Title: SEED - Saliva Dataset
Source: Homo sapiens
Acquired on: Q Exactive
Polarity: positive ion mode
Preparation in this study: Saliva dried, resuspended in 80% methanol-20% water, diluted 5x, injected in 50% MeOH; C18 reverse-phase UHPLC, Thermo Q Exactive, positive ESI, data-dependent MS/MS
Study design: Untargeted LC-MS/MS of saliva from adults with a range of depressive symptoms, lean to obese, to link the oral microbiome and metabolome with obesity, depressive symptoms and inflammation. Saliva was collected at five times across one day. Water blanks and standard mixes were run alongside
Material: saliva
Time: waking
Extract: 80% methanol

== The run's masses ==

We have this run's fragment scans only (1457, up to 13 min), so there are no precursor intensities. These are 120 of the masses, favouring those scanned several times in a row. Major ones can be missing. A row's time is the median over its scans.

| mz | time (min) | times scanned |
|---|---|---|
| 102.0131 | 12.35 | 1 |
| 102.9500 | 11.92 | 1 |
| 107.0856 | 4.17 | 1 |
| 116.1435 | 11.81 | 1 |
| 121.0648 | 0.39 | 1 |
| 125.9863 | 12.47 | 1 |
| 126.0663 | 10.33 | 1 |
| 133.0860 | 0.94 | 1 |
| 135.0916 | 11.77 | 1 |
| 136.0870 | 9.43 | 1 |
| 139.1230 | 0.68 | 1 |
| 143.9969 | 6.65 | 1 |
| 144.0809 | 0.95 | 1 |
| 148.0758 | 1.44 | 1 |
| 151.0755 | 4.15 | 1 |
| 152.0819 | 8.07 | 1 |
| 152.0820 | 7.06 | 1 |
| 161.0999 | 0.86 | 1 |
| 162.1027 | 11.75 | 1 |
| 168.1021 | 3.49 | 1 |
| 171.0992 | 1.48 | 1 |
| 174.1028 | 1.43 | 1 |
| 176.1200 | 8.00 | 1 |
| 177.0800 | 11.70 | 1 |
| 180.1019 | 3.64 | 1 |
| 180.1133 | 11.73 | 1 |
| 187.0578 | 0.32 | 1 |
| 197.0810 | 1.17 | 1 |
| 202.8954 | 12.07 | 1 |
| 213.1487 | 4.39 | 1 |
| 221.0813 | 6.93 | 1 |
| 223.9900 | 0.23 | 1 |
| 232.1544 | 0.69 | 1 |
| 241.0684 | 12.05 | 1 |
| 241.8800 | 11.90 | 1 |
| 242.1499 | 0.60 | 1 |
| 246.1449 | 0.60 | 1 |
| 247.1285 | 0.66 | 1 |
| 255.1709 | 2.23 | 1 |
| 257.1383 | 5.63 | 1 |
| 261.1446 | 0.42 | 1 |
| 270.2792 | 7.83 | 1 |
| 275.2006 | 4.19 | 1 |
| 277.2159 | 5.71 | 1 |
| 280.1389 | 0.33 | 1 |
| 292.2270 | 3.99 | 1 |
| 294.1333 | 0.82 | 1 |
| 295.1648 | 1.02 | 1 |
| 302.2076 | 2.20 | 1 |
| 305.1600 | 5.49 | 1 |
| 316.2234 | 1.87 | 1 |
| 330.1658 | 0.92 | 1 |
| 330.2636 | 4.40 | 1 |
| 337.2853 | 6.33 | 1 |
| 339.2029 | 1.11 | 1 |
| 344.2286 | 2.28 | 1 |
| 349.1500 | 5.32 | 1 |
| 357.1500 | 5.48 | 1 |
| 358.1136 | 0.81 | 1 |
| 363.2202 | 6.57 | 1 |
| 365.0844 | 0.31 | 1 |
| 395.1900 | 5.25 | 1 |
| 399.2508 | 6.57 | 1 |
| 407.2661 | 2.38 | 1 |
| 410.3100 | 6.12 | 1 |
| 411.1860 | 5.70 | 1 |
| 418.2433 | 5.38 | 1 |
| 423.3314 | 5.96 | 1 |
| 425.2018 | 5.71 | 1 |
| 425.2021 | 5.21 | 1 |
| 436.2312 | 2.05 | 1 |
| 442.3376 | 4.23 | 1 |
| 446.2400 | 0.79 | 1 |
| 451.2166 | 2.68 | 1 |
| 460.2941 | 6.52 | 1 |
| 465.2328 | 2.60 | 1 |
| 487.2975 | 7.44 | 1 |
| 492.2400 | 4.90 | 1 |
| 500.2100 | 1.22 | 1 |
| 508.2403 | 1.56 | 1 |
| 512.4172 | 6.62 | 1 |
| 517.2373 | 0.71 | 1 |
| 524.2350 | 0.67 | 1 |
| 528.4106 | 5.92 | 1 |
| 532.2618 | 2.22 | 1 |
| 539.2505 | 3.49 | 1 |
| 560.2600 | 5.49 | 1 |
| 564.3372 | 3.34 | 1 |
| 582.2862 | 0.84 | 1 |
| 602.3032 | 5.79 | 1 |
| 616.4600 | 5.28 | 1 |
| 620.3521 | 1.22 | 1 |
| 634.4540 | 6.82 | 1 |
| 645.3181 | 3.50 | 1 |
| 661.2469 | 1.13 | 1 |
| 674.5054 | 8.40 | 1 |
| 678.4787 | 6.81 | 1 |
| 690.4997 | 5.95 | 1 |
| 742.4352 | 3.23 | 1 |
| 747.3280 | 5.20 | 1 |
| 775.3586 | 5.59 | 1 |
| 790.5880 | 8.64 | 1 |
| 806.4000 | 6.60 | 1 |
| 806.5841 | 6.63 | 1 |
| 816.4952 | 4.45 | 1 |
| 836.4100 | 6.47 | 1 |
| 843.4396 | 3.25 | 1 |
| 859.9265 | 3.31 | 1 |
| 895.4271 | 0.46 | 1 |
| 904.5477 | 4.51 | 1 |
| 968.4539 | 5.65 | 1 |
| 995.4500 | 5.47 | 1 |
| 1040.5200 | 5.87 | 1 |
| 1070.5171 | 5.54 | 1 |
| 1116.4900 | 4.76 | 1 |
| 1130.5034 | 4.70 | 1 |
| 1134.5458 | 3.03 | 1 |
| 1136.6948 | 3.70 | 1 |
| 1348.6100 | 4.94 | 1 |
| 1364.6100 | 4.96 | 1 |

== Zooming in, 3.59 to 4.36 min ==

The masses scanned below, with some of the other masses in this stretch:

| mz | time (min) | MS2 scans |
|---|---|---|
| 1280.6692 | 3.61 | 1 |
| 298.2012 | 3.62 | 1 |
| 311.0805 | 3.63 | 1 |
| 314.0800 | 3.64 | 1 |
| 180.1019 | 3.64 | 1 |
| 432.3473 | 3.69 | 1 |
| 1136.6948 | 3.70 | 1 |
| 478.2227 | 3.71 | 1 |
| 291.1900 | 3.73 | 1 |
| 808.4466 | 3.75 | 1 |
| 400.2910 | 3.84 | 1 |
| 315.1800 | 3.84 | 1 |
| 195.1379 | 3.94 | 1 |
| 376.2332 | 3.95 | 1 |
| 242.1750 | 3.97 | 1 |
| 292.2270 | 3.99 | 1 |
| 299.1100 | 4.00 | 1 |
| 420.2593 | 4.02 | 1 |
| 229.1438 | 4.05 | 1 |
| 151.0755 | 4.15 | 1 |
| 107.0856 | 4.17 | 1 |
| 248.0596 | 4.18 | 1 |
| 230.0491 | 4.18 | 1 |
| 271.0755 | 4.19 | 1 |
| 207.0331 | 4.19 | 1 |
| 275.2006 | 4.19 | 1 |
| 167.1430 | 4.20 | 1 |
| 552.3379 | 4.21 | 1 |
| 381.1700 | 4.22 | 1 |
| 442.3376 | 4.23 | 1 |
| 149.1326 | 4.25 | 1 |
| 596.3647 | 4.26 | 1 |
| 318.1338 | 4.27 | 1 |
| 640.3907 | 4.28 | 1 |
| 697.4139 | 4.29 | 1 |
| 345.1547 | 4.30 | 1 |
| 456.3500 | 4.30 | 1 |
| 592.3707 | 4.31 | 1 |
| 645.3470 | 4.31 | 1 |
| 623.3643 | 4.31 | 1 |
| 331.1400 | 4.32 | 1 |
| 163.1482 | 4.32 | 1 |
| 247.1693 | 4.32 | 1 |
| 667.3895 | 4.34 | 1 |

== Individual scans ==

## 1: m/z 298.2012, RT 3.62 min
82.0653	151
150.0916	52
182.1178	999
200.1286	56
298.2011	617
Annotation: Ion formula C16H28NO4+; adduct and structure open.
Assigned peaks: 298.2011 C16H28NO4+ (precursor); 200.1286 C10H18NO3+ (C6H10O lost); 182.1178 C10H16NO2+; 150.0916 C9H12NO+; 82.0653 C5H8N+

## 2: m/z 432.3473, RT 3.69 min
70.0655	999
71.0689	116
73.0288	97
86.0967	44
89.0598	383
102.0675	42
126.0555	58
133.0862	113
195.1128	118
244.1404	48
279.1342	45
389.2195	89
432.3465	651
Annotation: Best ion formula, uncertain: C27H46NO3+.
Assigned peaks: 432.3465 C27H46NO3+ (precursor); 126.0555 C6H8NO2+; 86.0967 C5H12N+; 73.0288 C3H5O2+; 70.0655 C4H8N+

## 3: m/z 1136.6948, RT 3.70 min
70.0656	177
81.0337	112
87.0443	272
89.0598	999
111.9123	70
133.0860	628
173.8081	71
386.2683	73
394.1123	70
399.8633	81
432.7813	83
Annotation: Tentatively OCCOCCOCCOCCOCCOCCOCCOCCOCCOCCOCCOCCOCCOCCOCCOCCOCCOCCOCCOCCOCCOCCOCCOCCOCCO (C50H102O26, [M+NH4]+).
Assigned peaks: 394.1123 C18H20NO9+; 386.2683 C24H36NO3+; 133.0860 C6H13O3+; 89.0598 C4H9O2+; 87.0443 C4H7O2+; 81.0337 C5H5O+
Candidates for C50H102O26 [M+NH4]+, with the chance of each: OCCOCCOCCOCCOCCOCCOCCOCCOCCOCCOCCOCCOCCOCCOCCOCCOCCOCCOCCOCCOCCOCCOCCOCCOCCO, p=0.62; something else, p=0.38

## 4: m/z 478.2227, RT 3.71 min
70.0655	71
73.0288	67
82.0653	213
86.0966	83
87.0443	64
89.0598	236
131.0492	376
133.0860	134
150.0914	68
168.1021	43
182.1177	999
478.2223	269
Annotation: Ion formula C28H32NO6+; adduct and structure open.
Assigned peaks: 478.2223 C28H32NO6+ (precursor); 182.1177 C10H16NO2+; 168.1021 C9H14NO2+; 150.0914 C9H12NO+; 131.0492 C9H7O+; 87.0443 C4H7O2+; 86.0966 C5H12N+; 82.0653 C5H8N+; 73.0288 C3H5O2+; 70.0655 C4H8N+

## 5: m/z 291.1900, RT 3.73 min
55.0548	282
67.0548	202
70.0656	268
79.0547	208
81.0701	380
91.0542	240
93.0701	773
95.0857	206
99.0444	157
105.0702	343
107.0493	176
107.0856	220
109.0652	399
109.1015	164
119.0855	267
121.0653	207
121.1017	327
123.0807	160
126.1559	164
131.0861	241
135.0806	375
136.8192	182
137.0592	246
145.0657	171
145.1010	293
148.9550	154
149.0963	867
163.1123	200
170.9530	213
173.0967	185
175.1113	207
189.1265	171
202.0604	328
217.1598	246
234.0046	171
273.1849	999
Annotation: Fragments with one fitting formula: 145.1010 C11H13+, 131.0861 C10H11+, 121.1017 C9H13+, 119.0855 C9H11+, 109.1015 C8H13+, 107.0856 C8H11+, 105.0702 C8H9+, 99.0444 C5H7O2+, 95.0857 C7H11+, 93.0701 C7H9+, 91.0542 C7H7+, 81.0701 C6H9+, 79.0547 C6H7+, 70.0656 C4H8N+, 67.0548 C5H7+, 55.0548 C4H7+. Commonly read as 91.0542 (benzyl or tropylium), 70.0656 (proline immonium), though other structures fit. No confident formula. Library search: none.

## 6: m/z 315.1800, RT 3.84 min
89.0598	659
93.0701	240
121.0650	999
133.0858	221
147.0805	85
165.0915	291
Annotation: Ion formula C16H27O6+; adduct and structure open. Likely class: Phenol ethers.
Assigned peaks: 165.0915 C10H13O2+; 147.0805 C10H11O+; 133.0858 C6H13O3+; 121.0650 C8H9O+; 93.0701 C7H9+; 89.0598 C4H9O2+

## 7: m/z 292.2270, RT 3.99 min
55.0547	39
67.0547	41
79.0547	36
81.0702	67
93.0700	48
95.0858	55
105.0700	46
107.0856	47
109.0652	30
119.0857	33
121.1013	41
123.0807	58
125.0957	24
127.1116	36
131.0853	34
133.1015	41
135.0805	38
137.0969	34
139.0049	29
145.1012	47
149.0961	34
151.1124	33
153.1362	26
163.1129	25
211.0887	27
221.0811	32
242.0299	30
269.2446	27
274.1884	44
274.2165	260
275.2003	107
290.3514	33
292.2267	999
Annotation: Ion formula C18H30NO2+; adduct and structure open.
Assigned peaks: 292.2267 C18H30NO2+ (precursor); 275.2003 C18H27O2+ (NH3 lost); 274.2165 C18H28NO+ (H2O lost); 163.1129 C11H15O+; 151.1124 C10H15O+; 149.0961 C10H13O+; 145.1012 C11H13+; 137.0969 C9H13O+; 135.0805 C9H11O+; 133.1015 C10H13+; 131.0853 C10H11+; 127.1116 C8H15O+; 125.0957 C8H13O+; 123.0807 C8H11O+; 121.1013 C9H13+; 119.0857 C9H11+; 109.0652 C7H9O+; 107.0856 C8H11+; 105.0700 C8H9+; 95.0858 C7H11+; 93.0700 C7H9+; 81.0702 C6H9+; 79.0547 C6H7+; 67.0547 C5H7+; 55.0547 C4H7+

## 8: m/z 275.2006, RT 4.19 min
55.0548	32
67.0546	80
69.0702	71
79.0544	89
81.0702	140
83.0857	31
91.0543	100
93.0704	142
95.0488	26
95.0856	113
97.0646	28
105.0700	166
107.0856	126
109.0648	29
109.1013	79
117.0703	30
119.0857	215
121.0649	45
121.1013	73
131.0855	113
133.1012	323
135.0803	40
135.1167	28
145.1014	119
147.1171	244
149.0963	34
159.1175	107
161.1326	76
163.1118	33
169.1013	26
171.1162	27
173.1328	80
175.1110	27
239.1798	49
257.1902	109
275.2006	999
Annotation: Ion formula C18H27O2+; adduct and structure open. Likely class: Fatty Acyls.
Assigned peaks: 275.2006 C18H27O2+ (precursor); 257.1902 C18H25O+ (H2O lost); 239.1798 C18H23+ (2 H2O lost); 175.1110 C12H15O+; 173.1328 C13H17+; 171.1162 C13H15+; 163.1118 C11H15O+; 161.1326 C12H17+; 159.1175 C12H15+; 149.0963 C10H13O+; 147.1171 C11H15+; 145.1014 C11H13+; 135.1167 C10H15+; 135.0803 C9H11O+; 133.1012 C10H13+; 131.0855 C10H11+; 121.1013 C9H13+; 121.0649 C8H9O+; 119.0857 C9H11+; 117.0703 C9H9+; 109.1013 C8H13+; 109.0648 C7H9O+; 107.0856 C8H11+; 105.0700 C8H9+; 97.0646 C6H9O+; 95.0856 C7H11+; 95.0488 C6H7O+; 93.0704 C7H9+; 91.0543 C7H7+; 83.0857 C6H11+; 81.0702 C6H9+; 79.0544 C6H7+; 69.0702 C5H9+; 67.0546 C5H7+; 55.0548 C4H7+

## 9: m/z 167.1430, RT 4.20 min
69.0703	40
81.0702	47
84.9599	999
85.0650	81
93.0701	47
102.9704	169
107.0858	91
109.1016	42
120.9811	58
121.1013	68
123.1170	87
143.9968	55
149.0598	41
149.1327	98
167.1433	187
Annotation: Ion formula C11H19O+; adduct and structure open. Some main peaks are unassigned, so the spectrum may be mixed.

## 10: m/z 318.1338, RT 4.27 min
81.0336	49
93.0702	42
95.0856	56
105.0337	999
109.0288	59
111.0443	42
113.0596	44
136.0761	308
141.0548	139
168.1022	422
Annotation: C17H20NO5+; most likely C17H19NO5 as [M+H]+. No structure assigned.
Assigned peaks: 168.1022 C9H14NO2+; 141.0548 C7H9O3+; 136.0761 C8H10NO+; 113.0596 C6H9O2+; 111.0443 C6H7O2+; 109.0288 C6H5O2+; 105.0337 C7H5O+; 95.0856 C7H11+; 93.0702 C7H9+; 81.0336 C5H5O+
Candidates for C17H19NO5 [M+H]+, with the chance of each: COC(=O)C1C(OC(=O)c2ccccc2)CC2CCC1N2C=O, p=0.42; something else, p=0.58

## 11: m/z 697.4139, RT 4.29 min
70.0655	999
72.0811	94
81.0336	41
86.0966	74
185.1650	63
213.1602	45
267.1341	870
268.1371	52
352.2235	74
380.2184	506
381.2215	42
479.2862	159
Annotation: Fragments with one fitting formula: 86.0966 C5H12N+, 72.0811 C4H10N+, 70.0655 C4H8N+. Commonly read as 70.0655 (proline immonium), though other structures fit. No confident formula. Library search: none.

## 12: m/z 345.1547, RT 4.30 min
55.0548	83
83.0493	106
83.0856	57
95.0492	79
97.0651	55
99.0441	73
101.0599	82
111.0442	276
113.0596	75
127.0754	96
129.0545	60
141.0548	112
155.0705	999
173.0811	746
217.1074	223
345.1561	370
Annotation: Best ion formula, uncertain: C16H25O8+.
Assigned peaks: 345.1561 C16H25O8+ (precursor); 217.1074 C10H17O5+; 173.0811 C8H13O4+; 155.0705 C8H11O3+; 141.0548 C7H9O3+; 129.0545 C6H9O3+; 127.0754 C7H11O2+; 113.0596 C6H9O2+; 111.0442 C6H7O2+; 101.0599 C5H9O2+; 99.0441 C5H7O2+; 97.0651 C6H9O+; 95.0492 C6H7O+; 83.0856 C6H11+; 83.0493 C5H7O+; 55.0548 C4H7+

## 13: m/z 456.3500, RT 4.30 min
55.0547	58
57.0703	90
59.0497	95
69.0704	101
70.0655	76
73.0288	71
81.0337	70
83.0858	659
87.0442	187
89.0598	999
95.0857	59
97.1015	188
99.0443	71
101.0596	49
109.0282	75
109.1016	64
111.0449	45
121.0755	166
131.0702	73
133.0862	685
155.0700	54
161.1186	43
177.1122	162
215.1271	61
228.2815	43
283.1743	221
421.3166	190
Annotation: Fragments with one fitting formula: 133.0862 C6H13O3+, 131.0702 C6H11O3+, 121.0755 C7H9N2+, 109.1016 C8H13+, 99.0443 C5H7O2+, 97.1015 C7H13+, 95.0857 C7H11+, 89.0598 C4H9O2+, 87.0442 C4H7O2+, 83.0858 C6H11+, 81.0337 C5H5O+, 73.0288 C3H5O2+, 70.0655 C4H8N+, 69.0704 C5H9+, 59.0497 C3H7O+, 57.0703 C4H9+, 55.0547 C4H7+. Commonly read as 133.0862 (polyethylene glycol unit), 89.0598 (polyethylene glycol unit), though other structures fit. No confident formula. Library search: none.

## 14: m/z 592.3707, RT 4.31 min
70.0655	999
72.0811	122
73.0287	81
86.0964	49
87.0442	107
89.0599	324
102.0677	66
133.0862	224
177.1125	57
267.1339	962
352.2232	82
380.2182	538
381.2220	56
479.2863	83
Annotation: Fragments with one fitting formula: 133.0862 C6H13O3+, 89.0599 C4H9O2+, 87.0442 C4H7O2+, 73.0287 C3H5O2+, 72.0811 C4H10N+, 70.0655 C4H8N+. Commonly read as 133.0862 (polyethylene glycol unit), 89.0599 (polyethylene glycol unit), 70.0655 (proline immonium), though other structures fit. No confident formula. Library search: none.

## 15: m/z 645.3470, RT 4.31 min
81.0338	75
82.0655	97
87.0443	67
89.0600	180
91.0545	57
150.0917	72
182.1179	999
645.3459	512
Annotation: Ion formula C30H54NaO13+; adduct and structure open. Another ion of the same compound would help confirm this. Some main peaks are unassigned, so the spectrum may be mixed.

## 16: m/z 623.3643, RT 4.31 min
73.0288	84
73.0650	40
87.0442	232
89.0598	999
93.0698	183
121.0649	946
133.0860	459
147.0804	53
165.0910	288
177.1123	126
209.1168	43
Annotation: [M+H]+ of C30H54O13, probably OCCOCCOCCOCCOCCOCCOCCOCCOCCOCCOCCOCCOc1ccccc1. Likely class: Phenol ethers.
Assigned peaks: 209.1168 C12H17O3+; 177.1123 C8H17O4+; 165.0910 C10H13O2+; 147.0804 C10H11O+; 133.0860 C6H13O3+; 121.0649 C8H9O+; 93.0698 C7H9+; 89.0598 C4H9O2+; 87.0442 C4H7O2+; 73.0650 C4H9O+; 73.0288 C3H5O2+
Candidates for C30H54O13 [M+H]+, with the chance of each: OCCOCCOCCOCCOCCOCCOCCOCCOCCOCCOCCOCCOc1ccccc1, p=0.71; something else, p=0.29

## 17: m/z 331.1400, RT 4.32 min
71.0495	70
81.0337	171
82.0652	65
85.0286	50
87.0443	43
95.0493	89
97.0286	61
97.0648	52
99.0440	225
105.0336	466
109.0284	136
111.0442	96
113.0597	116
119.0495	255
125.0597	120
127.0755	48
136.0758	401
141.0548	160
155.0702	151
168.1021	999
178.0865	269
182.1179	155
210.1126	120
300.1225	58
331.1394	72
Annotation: Best ion formula, uncertain: C16H19N4O4+.
Assigned peaks: 331.1394 C16H19N4O4+ (precursor); 210.1126 C11H16NO3+; 182.1179 C10H16NO2+; 178.0865 C10H12NO2+; 168.1021 C9H14NO2+; 155.0702 C8H11O3+; 141.0548 C7H9O3+; 136.0758 C8H10NO+; 127.0755 C7H11O2+; 125.0597 C7H9O2+; 119.0495 C8H7O+; 113.0597 C6H9O2+; 111.0442 C6H7O2+; 109.0284 C6H5O2+; 105.0336 C7H5O+; 99.0440 C5H7O2+; 97.0648 C6H9O+; 97.0286 C5H5O2+; 95.0493 C6H7O+; 87.0443 C4H7O2+; 85.0286 C4H5O2+; 82.0652 C5H8N+; 81.0337 C5H5O+; 71.0495 C4H7O+

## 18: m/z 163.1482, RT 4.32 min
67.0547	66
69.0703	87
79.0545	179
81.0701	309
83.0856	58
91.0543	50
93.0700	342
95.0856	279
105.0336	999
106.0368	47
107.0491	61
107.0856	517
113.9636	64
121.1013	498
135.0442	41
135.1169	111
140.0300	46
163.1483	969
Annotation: Ion formula C12H19+; adduct and structure open. Possibly formed in the source.
Assigned peaks: 163.1483 C12H19+ (precursor); 135.1169 C10H15+ (C2H4 lost); 121.1013 C9H13+ (C3H6 lost); 107.0856 C8H11+ (C4H8 lost); 95.0856 C7H11+ (C5H8 lost); 93.0700 C7H9+ (C5H10 lost); 91.0543 C7H7+ (C5H12 lost); 83.0856 C6H11+ (C6H8 lost); 81.0701 C6H9+ (C6H10 lost); 79.0545 C6H7+ (C6H12 lost); 69.0703 C5H9+ (C7H10 lost); 67.0547 C5H7+ (C7H12 lost)

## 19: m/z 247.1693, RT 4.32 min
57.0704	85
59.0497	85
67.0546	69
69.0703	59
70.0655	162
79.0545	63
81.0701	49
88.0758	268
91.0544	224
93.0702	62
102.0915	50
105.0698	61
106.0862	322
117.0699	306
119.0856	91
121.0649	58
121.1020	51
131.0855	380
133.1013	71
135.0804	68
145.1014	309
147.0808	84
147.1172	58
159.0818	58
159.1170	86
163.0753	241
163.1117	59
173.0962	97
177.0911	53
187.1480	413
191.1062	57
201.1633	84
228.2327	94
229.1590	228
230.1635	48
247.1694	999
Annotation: Precursor loses H2O to 229.1590, CH2O2 to 201.1633, C4H8 to 191.1062, C2H4O2 to 187.1480. Fragments with one fitting formula: 163.1117 C11H15O+, 159.1170 C12H15+, 147.1172 C11H15+, 145.1014 C11H13+, 135.0804 C9H11O+, 133.1013 C10H13+, 131.0855 C10H11+, 121.1020 C9H13+, 121.0649 C8H9O+, 119.0856 C9H11+, 117.0699 C9H9+, 105.0698 C8H9+, 93.0702 C7H9+, 91.0544 C7H7+, 81.0701 C6H9+, 79.0545 C6H7+, 70.0655 C4H8N+, 69.0703 C5H9+, 67.0546 C5H7+, 59.0497 C3H7O+, 57.0704 C4H9+. Commonly read as 91.0544 (benzyl or tropylium), 70.0655 (proline immonium), though other structures fit. No confident formula. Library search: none.

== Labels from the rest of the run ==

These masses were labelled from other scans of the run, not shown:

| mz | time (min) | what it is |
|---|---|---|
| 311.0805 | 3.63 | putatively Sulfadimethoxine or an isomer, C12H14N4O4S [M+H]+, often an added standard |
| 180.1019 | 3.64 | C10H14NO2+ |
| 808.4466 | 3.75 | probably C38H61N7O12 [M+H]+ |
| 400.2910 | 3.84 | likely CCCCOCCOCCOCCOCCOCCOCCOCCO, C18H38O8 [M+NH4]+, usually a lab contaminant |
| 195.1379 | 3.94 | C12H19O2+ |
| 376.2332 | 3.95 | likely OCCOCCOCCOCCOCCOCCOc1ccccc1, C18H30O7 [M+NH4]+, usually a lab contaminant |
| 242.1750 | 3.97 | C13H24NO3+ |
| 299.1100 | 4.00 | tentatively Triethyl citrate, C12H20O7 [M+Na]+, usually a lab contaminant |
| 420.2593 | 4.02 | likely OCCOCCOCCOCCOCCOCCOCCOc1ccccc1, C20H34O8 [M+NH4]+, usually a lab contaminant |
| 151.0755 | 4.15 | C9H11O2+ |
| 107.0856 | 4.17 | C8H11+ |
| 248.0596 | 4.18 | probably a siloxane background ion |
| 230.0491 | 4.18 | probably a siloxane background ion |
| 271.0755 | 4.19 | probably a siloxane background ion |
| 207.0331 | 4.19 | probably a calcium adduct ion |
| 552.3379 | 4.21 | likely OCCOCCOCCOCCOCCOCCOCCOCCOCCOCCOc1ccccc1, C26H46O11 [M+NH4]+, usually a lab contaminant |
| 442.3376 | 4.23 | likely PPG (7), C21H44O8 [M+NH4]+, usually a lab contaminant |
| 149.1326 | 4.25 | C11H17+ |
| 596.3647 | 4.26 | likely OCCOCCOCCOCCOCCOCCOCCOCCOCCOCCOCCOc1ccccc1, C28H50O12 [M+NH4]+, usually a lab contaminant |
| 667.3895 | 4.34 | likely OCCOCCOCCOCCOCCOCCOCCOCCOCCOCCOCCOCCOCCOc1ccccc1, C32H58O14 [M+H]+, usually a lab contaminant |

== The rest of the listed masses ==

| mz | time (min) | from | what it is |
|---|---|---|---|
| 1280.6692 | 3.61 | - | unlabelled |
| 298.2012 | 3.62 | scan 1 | C16H28NO4+ |
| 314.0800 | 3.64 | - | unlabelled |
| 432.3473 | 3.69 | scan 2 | tentatively C27H46NO3+ |
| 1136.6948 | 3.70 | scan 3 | tentatively OCCOCCOCCOCCOCCOCCOCCOCCOCCOCCOCCOCCOCCOCCOCCOCCOCCOCCOCCOCCOCCOCCOCCOCCOCCO, C50H102O26 [M+NH4]+, usually a lab contaminant |
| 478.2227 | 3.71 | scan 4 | C28H32NO6+ |
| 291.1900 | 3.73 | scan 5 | unlabelled |
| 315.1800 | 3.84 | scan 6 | C16H27O6+ |
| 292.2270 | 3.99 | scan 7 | C18H30NO2+ |
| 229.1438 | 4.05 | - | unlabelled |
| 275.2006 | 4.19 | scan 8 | C18H27O2+ |
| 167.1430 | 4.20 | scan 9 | probably C11H19O+ (the spectrum may be mixed) |
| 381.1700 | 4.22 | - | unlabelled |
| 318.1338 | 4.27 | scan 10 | probably C17H19NO5 [M+H]+ |
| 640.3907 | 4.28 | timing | probably [M+NH4]+ of the molecule that gives 623.3643 (C30H54O13), usually a lab contaminant |
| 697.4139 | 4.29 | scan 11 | unlabelled |
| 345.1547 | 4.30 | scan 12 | tentatively C16H25O8+ |
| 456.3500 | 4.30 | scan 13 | unlabelled |
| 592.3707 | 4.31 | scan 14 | unlabelled |
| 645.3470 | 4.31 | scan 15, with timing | probably [M+Na]+ of the molecule that gives 623.3643 (C30H54O13), usually a lab contaminant |
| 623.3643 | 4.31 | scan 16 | likely OCCOCCOCCOCCOCCOCCOCCOCCOCCOCCOCCOCCOc1ccccc1, C30H54O13 [M+H]+, usually a lab contaminant |
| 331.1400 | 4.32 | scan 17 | tentatively C16H19N4O4+ |
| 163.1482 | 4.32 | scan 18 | C12H19+ |
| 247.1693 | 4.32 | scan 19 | unlabelled |

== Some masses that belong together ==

- At 4.31 min, 3 masses probably come from one molecule, likely OCCOCCOCCOCCOCCOCCOCCOCCOCCOCCOCCOCCOc1ccccc1 (C30H54O13), usually a lab contaminant: 623.3643 [M+H]+, 645.3470 [M+Na]+ and 640.3907 [M+NH4]+.